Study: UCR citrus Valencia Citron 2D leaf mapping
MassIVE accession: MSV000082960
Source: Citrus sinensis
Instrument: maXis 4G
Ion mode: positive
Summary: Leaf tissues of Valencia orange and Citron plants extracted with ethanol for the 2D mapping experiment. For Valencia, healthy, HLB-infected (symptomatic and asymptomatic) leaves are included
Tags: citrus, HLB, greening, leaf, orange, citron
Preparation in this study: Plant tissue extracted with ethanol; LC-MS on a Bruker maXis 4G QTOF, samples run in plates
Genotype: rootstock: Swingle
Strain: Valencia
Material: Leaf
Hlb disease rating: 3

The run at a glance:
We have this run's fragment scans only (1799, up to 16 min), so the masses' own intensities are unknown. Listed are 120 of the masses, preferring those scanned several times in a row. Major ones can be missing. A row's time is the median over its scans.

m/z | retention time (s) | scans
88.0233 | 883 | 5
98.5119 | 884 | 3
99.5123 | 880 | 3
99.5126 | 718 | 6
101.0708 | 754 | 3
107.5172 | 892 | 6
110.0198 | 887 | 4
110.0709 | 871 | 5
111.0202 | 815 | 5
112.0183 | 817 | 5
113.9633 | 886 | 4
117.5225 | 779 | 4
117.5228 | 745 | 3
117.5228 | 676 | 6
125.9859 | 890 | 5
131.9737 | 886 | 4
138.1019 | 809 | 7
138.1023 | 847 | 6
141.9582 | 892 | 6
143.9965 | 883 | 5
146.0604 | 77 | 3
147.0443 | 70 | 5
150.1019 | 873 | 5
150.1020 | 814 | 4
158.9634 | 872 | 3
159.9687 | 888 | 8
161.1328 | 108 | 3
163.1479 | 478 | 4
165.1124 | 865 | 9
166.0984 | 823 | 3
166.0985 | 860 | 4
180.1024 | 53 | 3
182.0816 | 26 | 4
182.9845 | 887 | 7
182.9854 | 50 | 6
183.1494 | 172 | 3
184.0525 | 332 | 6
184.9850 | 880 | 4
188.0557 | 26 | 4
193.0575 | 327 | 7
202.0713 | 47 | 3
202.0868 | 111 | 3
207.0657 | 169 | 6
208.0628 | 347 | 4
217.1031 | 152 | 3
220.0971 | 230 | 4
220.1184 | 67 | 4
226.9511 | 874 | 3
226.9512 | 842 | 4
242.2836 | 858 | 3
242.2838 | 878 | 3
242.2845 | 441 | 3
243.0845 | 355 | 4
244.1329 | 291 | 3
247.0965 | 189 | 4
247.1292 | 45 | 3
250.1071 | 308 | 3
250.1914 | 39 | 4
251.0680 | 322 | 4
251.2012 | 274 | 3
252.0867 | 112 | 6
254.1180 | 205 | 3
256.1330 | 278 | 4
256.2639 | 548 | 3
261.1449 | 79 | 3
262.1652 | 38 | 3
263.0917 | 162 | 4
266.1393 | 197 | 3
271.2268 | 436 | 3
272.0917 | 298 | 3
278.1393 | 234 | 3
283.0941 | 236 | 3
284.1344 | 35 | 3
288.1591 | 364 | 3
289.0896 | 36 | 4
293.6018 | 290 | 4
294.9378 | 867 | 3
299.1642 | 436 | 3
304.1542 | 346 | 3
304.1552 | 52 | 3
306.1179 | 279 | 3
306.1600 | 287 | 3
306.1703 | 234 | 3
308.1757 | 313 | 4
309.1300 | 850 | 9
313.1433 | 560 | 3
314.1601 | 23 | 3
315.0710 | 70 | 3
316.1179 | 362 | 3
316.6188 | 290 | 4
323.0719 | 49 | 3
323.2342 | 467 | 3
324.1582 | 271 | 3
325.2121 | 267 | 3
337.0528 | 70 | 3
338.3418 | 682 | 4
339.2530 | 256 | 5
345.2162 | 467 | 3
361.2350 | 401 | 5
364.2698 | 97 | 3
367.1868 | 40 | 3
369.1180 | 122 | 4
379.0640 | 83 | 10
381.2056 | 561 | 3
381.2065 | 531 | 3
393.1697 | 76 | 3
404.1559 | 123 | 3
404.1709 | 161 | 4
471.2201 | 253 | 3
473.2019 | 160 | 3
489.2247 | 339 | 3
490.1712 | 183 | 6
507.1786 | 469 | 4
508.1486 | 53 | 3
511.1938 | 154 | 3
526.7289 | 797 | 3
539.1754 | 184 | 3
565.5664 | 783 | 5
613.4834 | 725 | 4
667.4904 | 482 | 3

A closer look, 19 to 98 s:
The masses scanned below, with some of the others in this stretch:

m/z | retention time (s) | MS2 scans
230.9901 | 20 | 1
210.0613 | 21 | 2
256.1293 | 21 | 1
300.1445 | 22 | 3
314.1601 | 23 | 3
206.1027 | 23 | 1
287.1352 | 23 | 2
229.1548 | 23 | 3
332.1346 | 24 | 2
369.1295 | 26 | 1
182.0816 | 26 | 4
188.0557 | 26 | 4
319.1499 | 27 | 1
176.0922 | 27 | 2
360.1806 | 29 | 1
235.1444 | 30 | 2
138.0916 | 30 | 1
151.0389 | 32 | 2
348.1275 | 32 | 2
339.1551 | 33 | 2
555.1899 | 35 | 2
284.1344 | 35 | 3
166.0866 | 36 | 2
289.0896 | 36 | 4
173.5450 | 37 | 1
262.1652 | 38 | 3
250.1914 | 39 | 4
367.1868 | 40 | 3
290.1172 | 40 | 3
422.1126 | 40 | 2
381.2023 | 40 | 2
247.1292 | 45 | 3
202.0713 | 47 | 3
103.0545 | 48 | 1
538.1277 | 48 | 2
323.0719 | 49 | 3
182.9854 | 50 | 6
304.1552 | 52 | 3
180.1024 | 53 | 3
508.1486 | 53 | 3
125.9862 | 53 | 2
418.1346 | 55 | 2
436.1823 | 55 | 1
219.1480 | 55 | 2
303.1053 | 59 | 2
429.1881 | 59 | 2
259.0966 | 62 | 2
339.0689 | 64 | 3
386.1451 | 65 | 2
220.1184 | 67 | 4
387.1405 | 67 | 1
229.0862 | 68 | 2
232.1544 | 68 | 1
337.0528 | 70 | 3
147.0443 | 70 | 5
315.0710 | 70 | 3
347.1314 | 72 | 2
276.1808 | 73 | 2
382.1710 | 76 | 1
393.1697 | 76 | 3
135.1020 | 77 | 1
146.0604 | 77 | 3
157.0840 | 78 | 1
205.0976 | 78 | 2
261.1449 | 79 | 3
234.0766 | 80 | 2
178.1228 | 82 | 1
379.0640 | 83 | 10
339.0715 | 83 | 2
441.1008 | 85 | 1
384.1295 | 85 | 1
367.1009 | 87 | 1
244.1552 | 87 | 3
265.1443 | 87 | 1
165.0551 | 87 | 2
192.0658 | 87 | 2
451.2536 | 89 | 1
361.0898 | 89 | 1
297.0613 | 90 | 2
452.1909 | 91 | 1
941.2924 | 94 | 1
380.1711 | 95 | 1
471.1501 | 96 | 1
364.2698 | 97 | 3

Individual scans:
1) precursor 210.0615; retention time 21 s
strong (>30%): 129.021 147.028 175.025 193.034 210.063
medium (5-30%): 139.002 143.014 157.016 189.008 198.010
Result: The ion is C6H12NO7+.
Assigned peaks: 147.028 C5H7O5+ loss of CH5NO2 | 175.025 C6H7O6+ loss of H2O + NH3 | 193.034 C6H9O7+ loss of NH3 | 210.063 precursor

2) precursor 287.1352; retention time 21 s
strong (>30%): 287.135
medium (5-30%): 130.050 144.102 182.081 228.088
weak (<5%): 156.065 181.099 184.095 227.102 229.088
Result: Likely formula C11H18N4O5 ([M+H]+, ion C11H19N4O5+). Class: Carboxylic acids and derivatives.
Assigned peaks: 130.050 C5H8NO3+ | 144.102 C7H14NO2+ | 156.065 C7H10NO3+ | 182.081 C9H12NO3+ | 227.102 C10H15N2O4+ loss of CH4N2O | 228.088 C10H14NO5+ loss of CH5N3 | 287.135 precursor
Structure candidates for C11H18N4O5 [M+H]+, most likely first: 8% NC(N)=NCCCC(C(=O)O)N1C(=O)CCC1C(=O)O | 8% NC(N)=NCCCC(C(=O)O)N1CC(C(=O)O)CC1=O | 84% not listed

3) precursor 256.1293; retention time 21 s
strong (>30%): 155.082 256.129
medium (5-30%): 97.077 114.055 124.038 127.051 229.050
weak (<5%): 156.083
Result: The ion is C11H18N3O4+. Class: Carboxylic acids and derivatives.
Assigned peaks: 97.077 C5H9N2+ | 114.055 C5H8NO2+ | 124.038 C6H6NO2+ | 127.051 C5H7N2O2+ | 155.082 C7H11N2O2+ | 256.129 precursor

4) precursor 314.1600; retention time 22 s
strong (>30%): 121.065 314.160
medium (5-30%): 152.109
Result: Likely formula C15H23NO6 ([M+H]+, ion C15H24NO6+).
Assigned peaks: 121.065 C8H9O+ | 152.109 C9H14NO+ | 314.160 precursor
Structure candidates for C15H23NO6 [M+H]+, most likely first: 23% CNCCc1ccc(OC2OC(CO)C(O)C(O)C2O)cc1 (in silico) | 77% not listed

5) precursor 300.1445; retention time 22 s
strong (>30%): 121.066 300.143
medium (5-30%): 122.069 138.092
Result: Likely formula C14H21NO6 ([M+H]+, ion C14H22NO6+).
Assigned peaks: 121.066 C8H9O+ | 138.092 C8H12NO+ | 300.143 precursor
Structure candidates for C14H21NO6 [M+H]+, most likely first: 15% NCCc1ccc(OC2OC(CO)C(O)C(O)C2O)cc1 (in silico) | 85% not listed

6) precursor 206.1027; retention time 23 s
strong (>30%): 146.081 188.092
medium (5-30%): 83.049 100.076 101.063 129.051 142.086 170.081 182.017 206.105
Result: Likely formula C8H15NO5 ([M+H]+, ion C8H16NO5+).
Assigned peaks: 83.049 C5H7O+ | 100.076 C5H10NO+ | 142.086 C7H12NO2+ loss of CH2O2 + H2O | 146.081 C6H12NO3+ loss of C2H4O2 | 170.081 C8H12NO3+ loss of 2 H2O | 188.092 C8H14NO4+ loss of H2O

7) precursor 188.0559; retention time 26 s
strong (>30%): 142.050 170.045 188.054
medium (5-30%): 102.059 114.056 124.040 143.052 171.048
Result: The ion is C7H10NO5+. Class: Carboxylic acids and derivatives.
Assigned peaks: 114.056 C5H8NO2+ loss of C2H2O3 | 124.040 C6H6NO2+ loss of CH2O2 + H2O | 142.050 C6H8NO3+ loss of CH2O2 | 170.045 C7H8NO4+ loss of H2O | 188.054 precursor
Structure candidates for C7H9NO5 [M+H]+, most likely first: 25% Macpca, O=C(O)CC(=O)NC1(C(=O)O)CC1 | 75% not listed

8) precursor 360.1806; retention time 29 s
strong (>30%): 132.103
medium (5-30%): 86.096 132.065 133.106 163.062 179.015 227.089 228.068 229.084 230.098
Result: Tentative composition C20H26NO5+.
Assigned peaks: 86.096 C5H12N+ | 132.065 C5H10NO3+ | 132.103 C6H14NO2+ | 230.098 C17H12N+
Structure candidates for C20H25NO5 [M+H]+, most likely first: 29% CCCCC(NCc1c(O)ccc2c3c(c(=O)oc12)CCCC3)C(=O)O | 23% CC(C)CC(NCc1c(O)ccc2c3c(c(=O)oc12)CCCC3)C(=O)O | 8% CCC(C)C(NCc1c(O)ccc2c3c(c(=O)oc12)CCCC3)C(=O)O | 40% not listed

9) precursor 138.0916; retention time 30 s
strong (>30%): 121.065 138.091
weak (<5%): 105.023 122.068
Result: The ion is C8H12NO+.
Assigned peaks: 121.065 C8H9O+ loss of NH3 | 138.091 precursor

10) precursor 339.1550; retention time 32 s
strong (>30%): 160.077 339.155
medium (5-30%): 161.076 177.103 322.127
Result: Likely formula C16H22N2O6 ([M+H]+, ion C16H23N2O6+).
Assigned peaks: 160.077 C10H10NO+ | 177.103 C10H13N2O+ | 322.127 C16H20NO6+ loss of NH3 | 339.155 precursor
Structure candidates for C16H22N2O6 [M+H]+, most likely first: 9% NCCc1c[nH]c2ccc(OC3OC(CO)C(O)C(O)C3O)cc12 (in silico) | 3% NCCc1cn(C2CC(O)C(O)C(O)(CO)O2)c2ccc(O)cc12 | 3% NCCc1c[nH]c2cc(OC3OC(CO)C(O)C(O)C3O)ccc12 (in silico) | 85% not listed

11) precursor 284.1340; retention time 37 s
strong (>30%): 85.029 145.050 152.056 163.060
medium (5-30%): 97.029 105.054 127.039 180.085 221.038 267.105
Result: The ion is C10H22NO8+.
Assigned peaks: 85.029 C4H5O2+ | 97.029 C5H5O2+ | 105.054 C4H9O3+ | 127.039 C6H7O3+ | 145.050 C6H9O4+ | 152.056 C4H10NO5+ | 163.060 C6H11O5+ | 180.085 C6H14NO5+

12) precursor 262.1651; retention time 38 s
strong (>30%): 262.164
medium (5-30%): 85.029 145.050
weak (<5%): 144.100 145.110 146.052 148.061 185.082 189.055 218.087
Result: The ion is C12H24NO5+. Class: Fatty Acyls.
Assigned peaks: 85.029 C4H5O2+ | 145.050 C6H9O4+ | 148.061 C5H10NO4+ | 185.082 C9H13O4+ | 262.164 precursor

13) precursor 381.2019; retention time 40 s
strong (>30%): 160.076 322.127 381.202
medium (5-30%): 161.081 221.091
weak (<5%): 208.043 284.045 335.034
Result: The ion is C19H29N2O6+.
Assigned peaks: 160.076 C10H10NO+ | 221.091 C11H13N2O3+ | 322.127 C16H20NO6+ loss of C3H9N | 381.202 precursor
Structure candidates, most likely first: 16% C[N+](C)(C)CCc1c[nH]c2ccc(OC3OC(CO)C(O)C(O)C3O)cc12 as [M]+ | 14% CCN(C)CCc1c[nH]c2ccc(OC3OC(CO)C(O)C(O)C3O)cc12 as [M+H]+ | 5% CC(C)NCCc1c[nH]c2ccc(OC3OC(CO)C(O)C(O)C3O)cc12 as [M+H]+ (in silico) | 4% CCN(C)CCc1c[nH]c2cc(OC3OC(CO)C(O)C(O)C3O)ccc12 as [M+H]+ | 61% not listed

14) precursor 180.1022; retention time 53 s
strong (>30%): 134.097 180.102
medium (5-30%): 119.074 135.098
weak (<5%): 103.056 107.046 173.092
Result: Likely formula C10H13NO2 ([M+H]+, ion C10H14NO2+).
Assigned peaks: 103.056 C8H7+ loss of C2H7NO2 | 134.097 C9H12N+ loss of CH2O2 | 180.102 precursor
Structure candidates for C10H13NO2 [M+H]+, most likely first: 45% N-Methylphenylalanine, CNC(Cc1ccccc1)C(=O)O | 55% not listed

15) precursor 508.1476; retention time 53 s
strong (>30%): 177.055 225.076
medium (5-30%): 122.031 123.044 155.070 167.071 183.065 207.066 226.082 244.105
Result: Likely formula C20H29NO12S ([M+H]+, ion C20H30NO12S+). This scan alone may not settle the call.
Assigned peaks: 123.044 C7H7O2+ | 155.070 C8H11O3+ | 167.071 C9H11O3+ | 177.055 C10H9O3+ | 183.065 C9H11O4+ | 207.066 C11H11O4+ | 225.076 C11H13O5+ | 244.105 C7H18NO8+
Structure candidates for C20H29NO12S [M+H]+, most likely first: 10% COc1cc(C(CC(=O)O)SCC(N)C(=O)OC2OC(CO)C(O)C(O)C2O)cc(OC)c1O (in silico) | 3% COc1cc(C(CC(=O)OC2OC(CO)C(O)C(O)C2O)SCC(N)C(=O)O)cc(OC)c1O (in silico) | 87% not listed

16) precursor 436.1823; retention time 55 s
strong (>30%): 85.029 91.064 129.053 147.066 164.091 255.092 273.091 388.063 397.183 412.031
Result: Tentative composition C18H30NO11+. Some main peaks are unassigned, so the spectrum may be mixed.

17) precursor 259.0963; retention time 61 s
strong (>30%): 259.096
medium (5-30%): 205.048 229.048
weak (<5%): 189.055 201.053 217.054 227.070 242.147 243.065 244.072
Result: The ion is C15H15O4+.
Assigned peaks: 189.055 C11H9O3+ loss of C4H6O | 205.048 C11H9O4+ loss of C4H6 | 227.070 C14H11O3+ loss of CH4O | 229.048 C13H9O4+ loss of C2H6 | 243.065 C14H11O4+ loss of CH4 | 259.096 precursor
Structure candidates for C15H14O4 [M+H]+, most likely first: 9% 5-Methoxyseselin, COc1cc2c(c3oc(=O)ccc13)C=CC(C)(C)O2 | 6% Ptaeroxylin, CC1=CCc2c(cc3oc(C)cc(=O)c3c2O)OC1 | 85% not listed

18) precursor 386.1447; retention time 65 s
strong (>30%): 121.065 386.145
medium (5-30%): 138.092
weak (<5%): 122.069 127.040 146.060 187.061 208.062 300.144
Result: Likely formula C17H23NO9 ([M+H]+, ion C17H24NO9+).
Assigned peaks: 121.065 C8H9O+ | 127.040 C6H7O3+ | 138.092 C8H12NO+ | 146.060 C9H8NO+ | 187.061 C8H11O5+ | 208.062 C10H10NO4+ | 300.144 C14H22NO6+ loss of C3H2O3 | 386.145 precursor
Structure candidates for C17H23NO9 [M+H]+, most likely first: 20% NCCc1ccc(OC2OC(COC(=O)CC(=O)O)C(O)C(O)C2O)cc1 (in silico) | 80% not listed

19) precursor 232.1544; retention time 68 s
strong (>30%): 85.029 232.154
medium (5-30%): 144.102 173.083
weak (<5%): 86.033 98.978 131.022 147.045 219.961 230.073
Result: The ion is C11H22NO4+.
Assigned peaks: 85.029 C4H5O2+ | 144.102 C7H14NO2+ loss of C4H8O2 | 232.154 precursor

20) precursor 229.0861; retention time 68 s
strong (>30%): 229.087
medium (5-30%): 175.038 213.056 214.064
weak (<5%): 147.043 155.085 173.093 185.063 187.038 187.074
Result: Likely formula C14H12O3 ([M+H]+, ion C14H13O3+).
Assigned peaks: 147.043 C9H7O2+ loss of C5H6O | 155.085 C12H11+ loss of C2H2O3 | 175.038 C10H7O3+ loss of C4H6 | 187.038 C11H7O3+ loss of C3H6 | 187.074 C12H11O2+ loss of C2H2O | 213.056 C13H9O3+ loss of CH4
Structure candidates for C14H12O3 [M+H]+, most likely first: 18% Seselin, CC1(C)C=Cc2c(ccc3ccc(=O)oc23)O1 | 11% Xanthyletin, CC1(C)C=Cc2cc3ccc(=O)oc3cc2O1 | 71% not listed

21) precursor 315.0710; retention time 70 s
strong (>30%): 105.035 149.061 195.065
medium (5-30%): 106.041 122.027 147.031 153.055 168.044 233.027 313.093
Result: Tentatively 2-benzoyloxy-3,4,5-trihydroxyhexanedioic acid, O=C(OC(C(=O)O)C(O)C(O)C(O)C(=O)O)c1ccccc1 (C13H14O9, [M+H]+). This scan alone may not settle the call.
Assigned peaks: 105.035 C7H5O+ | 149.061 C9H9O2+ | 153.055 C8H9O3+ | 195.065 C10H11O4+
Structure candidates for C13H14O9 [M+H]+, most likely first: 59% 2-benzoyloxy-3,4,5-trihydroxyhexanedioic acid, O=C(OC(C(=O)O)C(O)C(O)C(O)C(=O)O)c1ccccc1 | 41% not listed

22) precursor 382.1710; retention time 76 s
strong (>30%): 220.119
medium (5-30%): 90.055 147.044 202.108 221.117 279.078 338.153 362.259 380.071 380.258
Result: [M+H]+ of C15H27NO10; a weak lead is CC(C)(COC1OC(CO)C(O)C(O)C1O)C(O)C(=O)NCCC(=O)O or something close to it. Class: Fatty Acyls. This scan alone may not settle the call.
Assigned peaks: 90.055 C3H8NO2+ | 147.044 C9H7O2+ | 202.108 C9H16NO4+ | 220.119 C9H18NO5+ | 221.117 C13H17O3+
Structure candidates for C15H27NO10 [M+H]+, most likely first: 21% CC(C)(COC1OC(CO)C(O)C(O)C1O)C(O)C(=O)NCCC(=O)O | 79% not listed

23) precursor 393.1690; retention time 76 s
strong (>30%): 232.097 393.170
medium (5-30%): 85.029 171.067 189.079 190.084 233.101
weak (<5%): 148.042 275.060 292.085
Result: Fragments with one fitting formula: 85.029 C4H5O2+. Tentative formulas, best first: C16H29N2O7S+, score 0.13.

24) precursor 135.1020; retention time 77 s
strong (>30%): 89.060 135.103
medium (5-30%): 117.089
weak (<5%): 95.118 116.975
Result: Likely formula C6H14O3 ([M+H]+, ion C6H15O3+). This scan alone may not settle the call.
Assigned peaks: 89.060 C4H9O2+ loss of C2H6O | 135.103 precursor
Structure candidates for C6H14O3 [M+H]+, most likely first: 26% 2-(2-Ethoxyethoxy)ethanol, CCOCCOCCO | 74% not listed

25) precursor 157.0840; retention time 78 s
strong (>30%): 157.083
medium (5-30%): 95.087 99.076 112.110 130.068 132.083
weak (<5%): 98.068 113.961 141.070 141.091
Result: Appears at about the same time as scan 24, and together they fit one molecule, C6H14O3, as [M+H]+ there and [M+Na]+ here. That would make the ion C6H14NaO3+.

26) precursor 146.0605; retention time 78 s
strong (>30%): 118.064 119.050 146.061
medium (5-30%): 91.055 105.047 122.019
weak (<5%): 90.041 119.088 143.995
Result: The ion is C9H8NO+. This scan alone may not settle the call.
Assigned peaks: 91.055 C7H7+ loss of C2HNO | 118.064 C8H8N+ loss of CO | 119.050 C8H7O+ loss of HCN | 146.061 precursor

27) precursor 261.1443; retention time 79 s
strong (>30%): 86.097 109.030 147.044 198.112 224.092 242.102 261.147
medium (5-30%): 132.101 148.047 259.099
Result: [M+H]+ of C11H20N2O5; a weak lead is gamma-Glutamylleucine, CC(C)CC(NC(=O)CCC(N)C(=O)O)C(=O)O or something close to it. Class: Carboxylic acids and derivatives. This scan alone may not settle the call.
Assigned peaks: 86.097 C5H12N+ | 109.030 C6H5O2+ | 132.101 C6H14NO2+ | 147.044 C9H7O2+ | 198.112 C10H16NO3+ loss of CH5NO2 | 261.147 precursor
Structure candidates for C11H20N2O5 [M+H]+, most likely first: 28% gamma-Glutamylleucine, CC(C)CC(NC(=O)CCC(N)C(=O)O)C(=O)O | 23% gamma-Glu-Ile, CCC(C)C(NC(=O)CCC(N)C(=O)O)C(=O)O | 6% 2-[[(4S)-4-amino-4-carboxybutanoyl]amino]hexanoic acid, CCCCC(NC(=O)CCC(N)C(=O)O)C(=O)O | 43% not listed

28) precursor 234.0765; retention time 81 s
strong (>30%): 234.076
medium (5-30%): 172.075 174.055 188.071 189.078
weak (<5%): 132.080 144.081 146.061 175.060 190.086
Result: Likely formula C12H11NO4 ([M+H]+, ion C12H12NO4+).
Assigned peaks: 132.080 C9H10N+ | 144.081 C10H10N+ loss of C2H2O4 | 146.061 C9H8NO+ loss of C3H4O3 | 172.075 C11H10NO+ loss of CH2O3 | 174.055 C10H8NO2+ loss of C2H4O2 | 188.071 C11H10NO2+ loss of CH2O2 | 190.086 C11H12NO2+ loss of CO2 | 234.076 precursor

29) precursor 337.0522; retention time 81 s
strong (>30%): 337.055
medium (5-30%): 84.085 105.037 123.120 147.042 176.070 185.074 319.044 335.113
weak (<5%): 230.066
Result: Comes out with scan 21, and the two masses fit one molecule, C13H14O9, as [M+H]+ there and [M+Na]+ here. Going by this scan only: Tentative formulas, best first: C14H14ClN4O2S+, score 0.10.

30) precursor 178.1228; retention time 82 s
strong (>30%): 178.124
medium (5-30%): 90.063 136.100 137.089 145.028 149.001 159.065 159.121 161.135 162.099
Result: The ion is C11H16NO+. This scan alone may not settle the call.

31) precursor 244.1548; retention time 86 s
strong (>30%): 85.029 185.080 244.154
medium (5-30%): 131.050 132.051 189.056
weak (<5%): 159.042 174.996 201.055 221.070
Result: The ion is C12H22NO4+.
Assigned peaks: 85.029 C4H5O2+ | 131.050 C9H7O+ | 185.080 C9H13O4+ loss of C3H9N | 244.154 precursor

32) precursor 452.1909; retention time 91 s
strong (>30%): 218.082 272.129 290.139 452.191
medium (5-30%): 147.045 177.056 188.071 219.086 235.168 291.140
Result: Likely formula C22H29NO9 ([M+H]+, ion C22H30NO9+). Class: Quinolines and derivatives.
Assigned peaks: 147.045 C9H7O2+ | 177.056 C10H9O3+ | 188.071 C11H10NO2+ | 218.082 C12H12NO3+ | 235.168 C15H23O2+ | 272.129 C16H18NO3+ | 290.139 C16H20NO4+ | 452.191 precursor

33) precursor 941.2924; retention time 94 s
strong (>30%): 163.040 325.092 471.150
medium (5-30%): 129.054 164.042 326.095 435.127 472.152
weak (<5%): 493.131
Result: The ion is C42H53O24+. Class: Coumarins and derivatives.
Assigned peaks: 129.054 C6H9O3+ | 163.040 C9H7O3+ | 325.092 C15H17O8+ | 471.150 C21H27O12+

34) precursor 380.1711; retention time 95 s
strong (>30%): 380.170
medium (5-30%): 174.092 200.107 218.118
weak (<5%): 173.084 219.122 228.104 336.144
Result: Likely formula C19H25NO7 ([M+H]+, ion C19H26NO7+).
Assigned peaks: 174.092 C11H12NO+ | 200.107 C13H14NO+ | 218.118 C13H16NO2+ | 336.144 C17H22NO6+ loss of C2H4O | 380.170 precursor

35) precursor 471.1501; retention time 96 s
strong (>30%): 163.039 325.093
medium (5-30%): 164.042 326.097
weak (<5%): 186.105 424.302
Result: Likely formula C21H26O12 ([M+H]+, ion C21H27O12+).
Assigned peaks: 163.039 C9H7O3+ | 325.093 C15H17O8+
Structure candidates for C21H26O12 [M+H]+, most likely first: 43% CC1OC(OCC2OC(Oc3ccc4ccc(=O)oc4c3)C(O)C(O)C2O)C(O)C(O)C1O | 6% CC1OC(OC2C(Oc3ccc4ccc(=O)oc4c3)OC(CO)C(O)C2O)C(O)C(O)C1O | 51% not listed

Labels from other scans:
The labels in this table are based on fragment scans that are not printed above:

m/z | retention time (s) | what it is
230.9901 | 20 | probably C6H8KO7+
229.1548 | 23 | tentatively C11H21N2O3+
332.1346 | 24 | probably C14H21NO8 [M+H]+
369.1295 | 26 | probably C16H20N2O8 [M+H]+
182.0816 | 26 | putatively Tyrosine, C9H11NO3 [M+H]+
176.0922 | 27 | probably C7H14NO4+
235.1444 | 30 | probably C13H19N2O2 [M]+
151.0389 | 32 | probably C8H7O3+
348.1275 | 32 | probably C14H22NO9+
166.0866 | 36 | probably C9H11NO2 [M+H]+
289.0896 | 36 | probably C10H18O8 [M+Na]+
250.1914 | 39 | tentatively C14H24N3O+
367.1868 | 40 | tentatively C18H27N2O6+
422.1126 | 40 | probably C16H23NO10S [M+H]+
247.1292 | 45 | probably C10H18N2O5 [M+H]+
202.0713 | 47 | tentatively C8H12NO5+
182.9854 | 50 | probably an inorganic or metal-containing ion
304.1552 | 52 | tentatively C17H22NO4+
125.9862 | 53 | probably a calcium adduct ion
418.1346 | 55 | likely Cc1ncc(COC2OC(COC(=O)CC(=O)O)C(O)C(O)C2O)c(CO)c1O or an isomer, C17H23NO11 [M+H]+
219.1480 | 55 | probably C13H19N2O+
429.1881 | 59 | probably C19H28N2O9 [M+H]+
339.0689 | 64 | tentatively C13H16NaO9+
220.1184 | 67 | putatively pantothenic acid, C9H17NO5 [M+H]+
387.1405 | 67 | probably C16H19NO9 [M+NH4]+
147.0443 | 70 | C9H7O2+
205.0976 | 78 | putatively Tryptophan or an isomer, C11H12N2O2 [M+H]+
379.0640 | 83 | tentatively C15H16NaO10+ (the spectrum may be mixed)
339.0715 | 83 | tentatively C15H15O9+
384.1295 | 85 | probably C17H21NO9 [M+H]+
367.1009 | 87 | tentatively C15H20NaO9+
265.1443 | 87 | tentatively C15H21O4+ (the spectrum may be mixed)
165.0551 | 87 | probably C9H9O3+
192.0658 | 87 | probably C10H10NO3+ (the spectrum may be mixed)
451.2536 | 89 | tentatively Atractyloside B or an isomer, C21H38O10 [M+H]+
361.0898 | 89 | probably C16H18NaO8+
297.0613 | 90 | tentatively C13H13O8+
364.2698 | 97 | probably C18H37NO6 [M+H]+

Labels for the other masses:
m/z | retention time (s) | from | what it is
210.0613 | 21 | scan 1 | C6H12NO7+
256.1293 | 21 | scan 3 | C11H18N3O4+
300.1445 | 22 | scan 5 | probably C14H21NO6 [M+H]+
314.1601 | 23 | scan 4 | probably C15H23NO6 [M+H]+
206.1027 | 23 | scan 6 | probably C8H15NO5 [M+H]+
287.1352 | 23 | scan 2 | probably C11H18N4O5 [M+H]+
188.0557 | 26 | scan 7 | C7H10NO5+
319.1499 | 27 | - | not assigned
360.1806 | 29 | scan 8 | tentatively C20H26NO5+
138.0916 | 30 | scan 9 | C8H12NO+
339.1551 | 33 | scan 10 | probably C16H22N2O6 [M+H]+
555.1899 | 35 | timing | probably [2M+Na]+ of the molecule that gives 289.0896 (C10H18O8)
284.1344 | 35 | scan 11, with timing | probably [M+NH4]+ of the molecule that gives 289.0896 (C10H18O8)
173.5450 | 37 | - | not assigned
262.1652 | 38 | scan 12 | C12H24NO5+
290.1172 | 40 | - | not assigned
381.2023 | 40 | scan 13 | C19H29N2O6+
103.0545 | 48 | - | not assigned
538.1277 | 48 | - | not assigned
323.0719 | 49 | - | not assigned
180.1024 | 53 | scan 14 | probably C10H13NO2 [M+H]+
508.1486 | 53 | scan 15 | probably C20H29NO12S [M+H]+
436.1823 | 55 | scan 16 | tentatively C18H30NO11+ (the spectrum may be mixed)
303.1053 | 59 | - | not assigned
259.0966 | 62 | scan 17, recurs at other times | C15H15O4+ (perhaps background, or a peak's tail)
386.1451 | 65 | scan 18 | probably C17H23NO9 [M+H]+
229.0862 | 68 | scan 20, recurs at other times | probably C14H12O3 [M+H]+ (perhaps background, or a peak's tail)
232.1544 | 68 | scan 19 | C11H22NO4+
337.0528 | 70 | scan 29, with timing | probably [M+Na]+ of the molecule that gives 315.0710 (C13H14O9)
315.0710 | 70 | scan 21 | tentatively 2-benzoyloxy-3,4,5-trihydroxyhexanedioic acid, C13H14O9 [M+H]+
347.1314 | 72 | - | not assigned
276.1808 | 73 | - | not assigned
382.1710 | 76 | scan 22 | tentatively CC(C)(COC1OC(CO)C(O)C(O)C1O)C(O)C(=O)NCCC(=O)O or an isomer, C15H27NO10 [M+H]+
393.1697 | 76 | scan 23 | not assigned
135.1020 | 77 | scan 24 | probably C6H14O3 [M+H]+
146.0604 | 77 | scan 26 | probably C9H8NO+
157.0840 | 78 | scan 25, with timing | probably [M+Na]+ of the molecule that gives 135.1020 (C6H14O3)
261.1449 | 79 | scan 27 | tentatively gamma-Glutamylleucine or an isomer, C11H20N2O5 [M+H]+
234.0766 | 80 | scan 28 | probably C12H11NO4 [M+H]+
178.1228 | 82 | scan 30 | probably C11H16NO+
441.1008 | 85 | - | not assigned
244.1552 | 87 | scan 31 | C12H22NO4+
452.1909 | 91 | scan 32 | probably C22H29NO9 [M+H]+
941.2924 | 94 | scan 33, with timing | probably [2M+H]+ of the molecule that gives 471.1501 (C21H26O12)
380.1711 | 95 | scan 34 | probably C19H25NO7 [M+H]+
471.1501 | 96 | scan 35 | probably C21H26O12 [M+H]+

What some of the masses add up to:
- At 36 s, 3 masses probably come from one molecule, C10H18O8: 289.0896 [M+Na]+, 284.1344 [M+NH4]+ and 555.1899 [2M+Na]+.
- At 70 s, 2 masses probably come from one molecule, tentatively 2-benzoyloxy-3,4,5-trihydroxyhexanedioic acid (C13H14O9): 315.0710 [M+H]+ and 337.0528 [M+Na]+.
- At 77 s, 2 masses probably come from one molecule, C6H14O3: 135.1020 [M+H]+ and 157.0840 [M+Na]+.
- At 96 s, 2 masses probably come from one molecule, C21H26O12: 471.1501 [M+H]+ and 941.2924 [2M+H]+.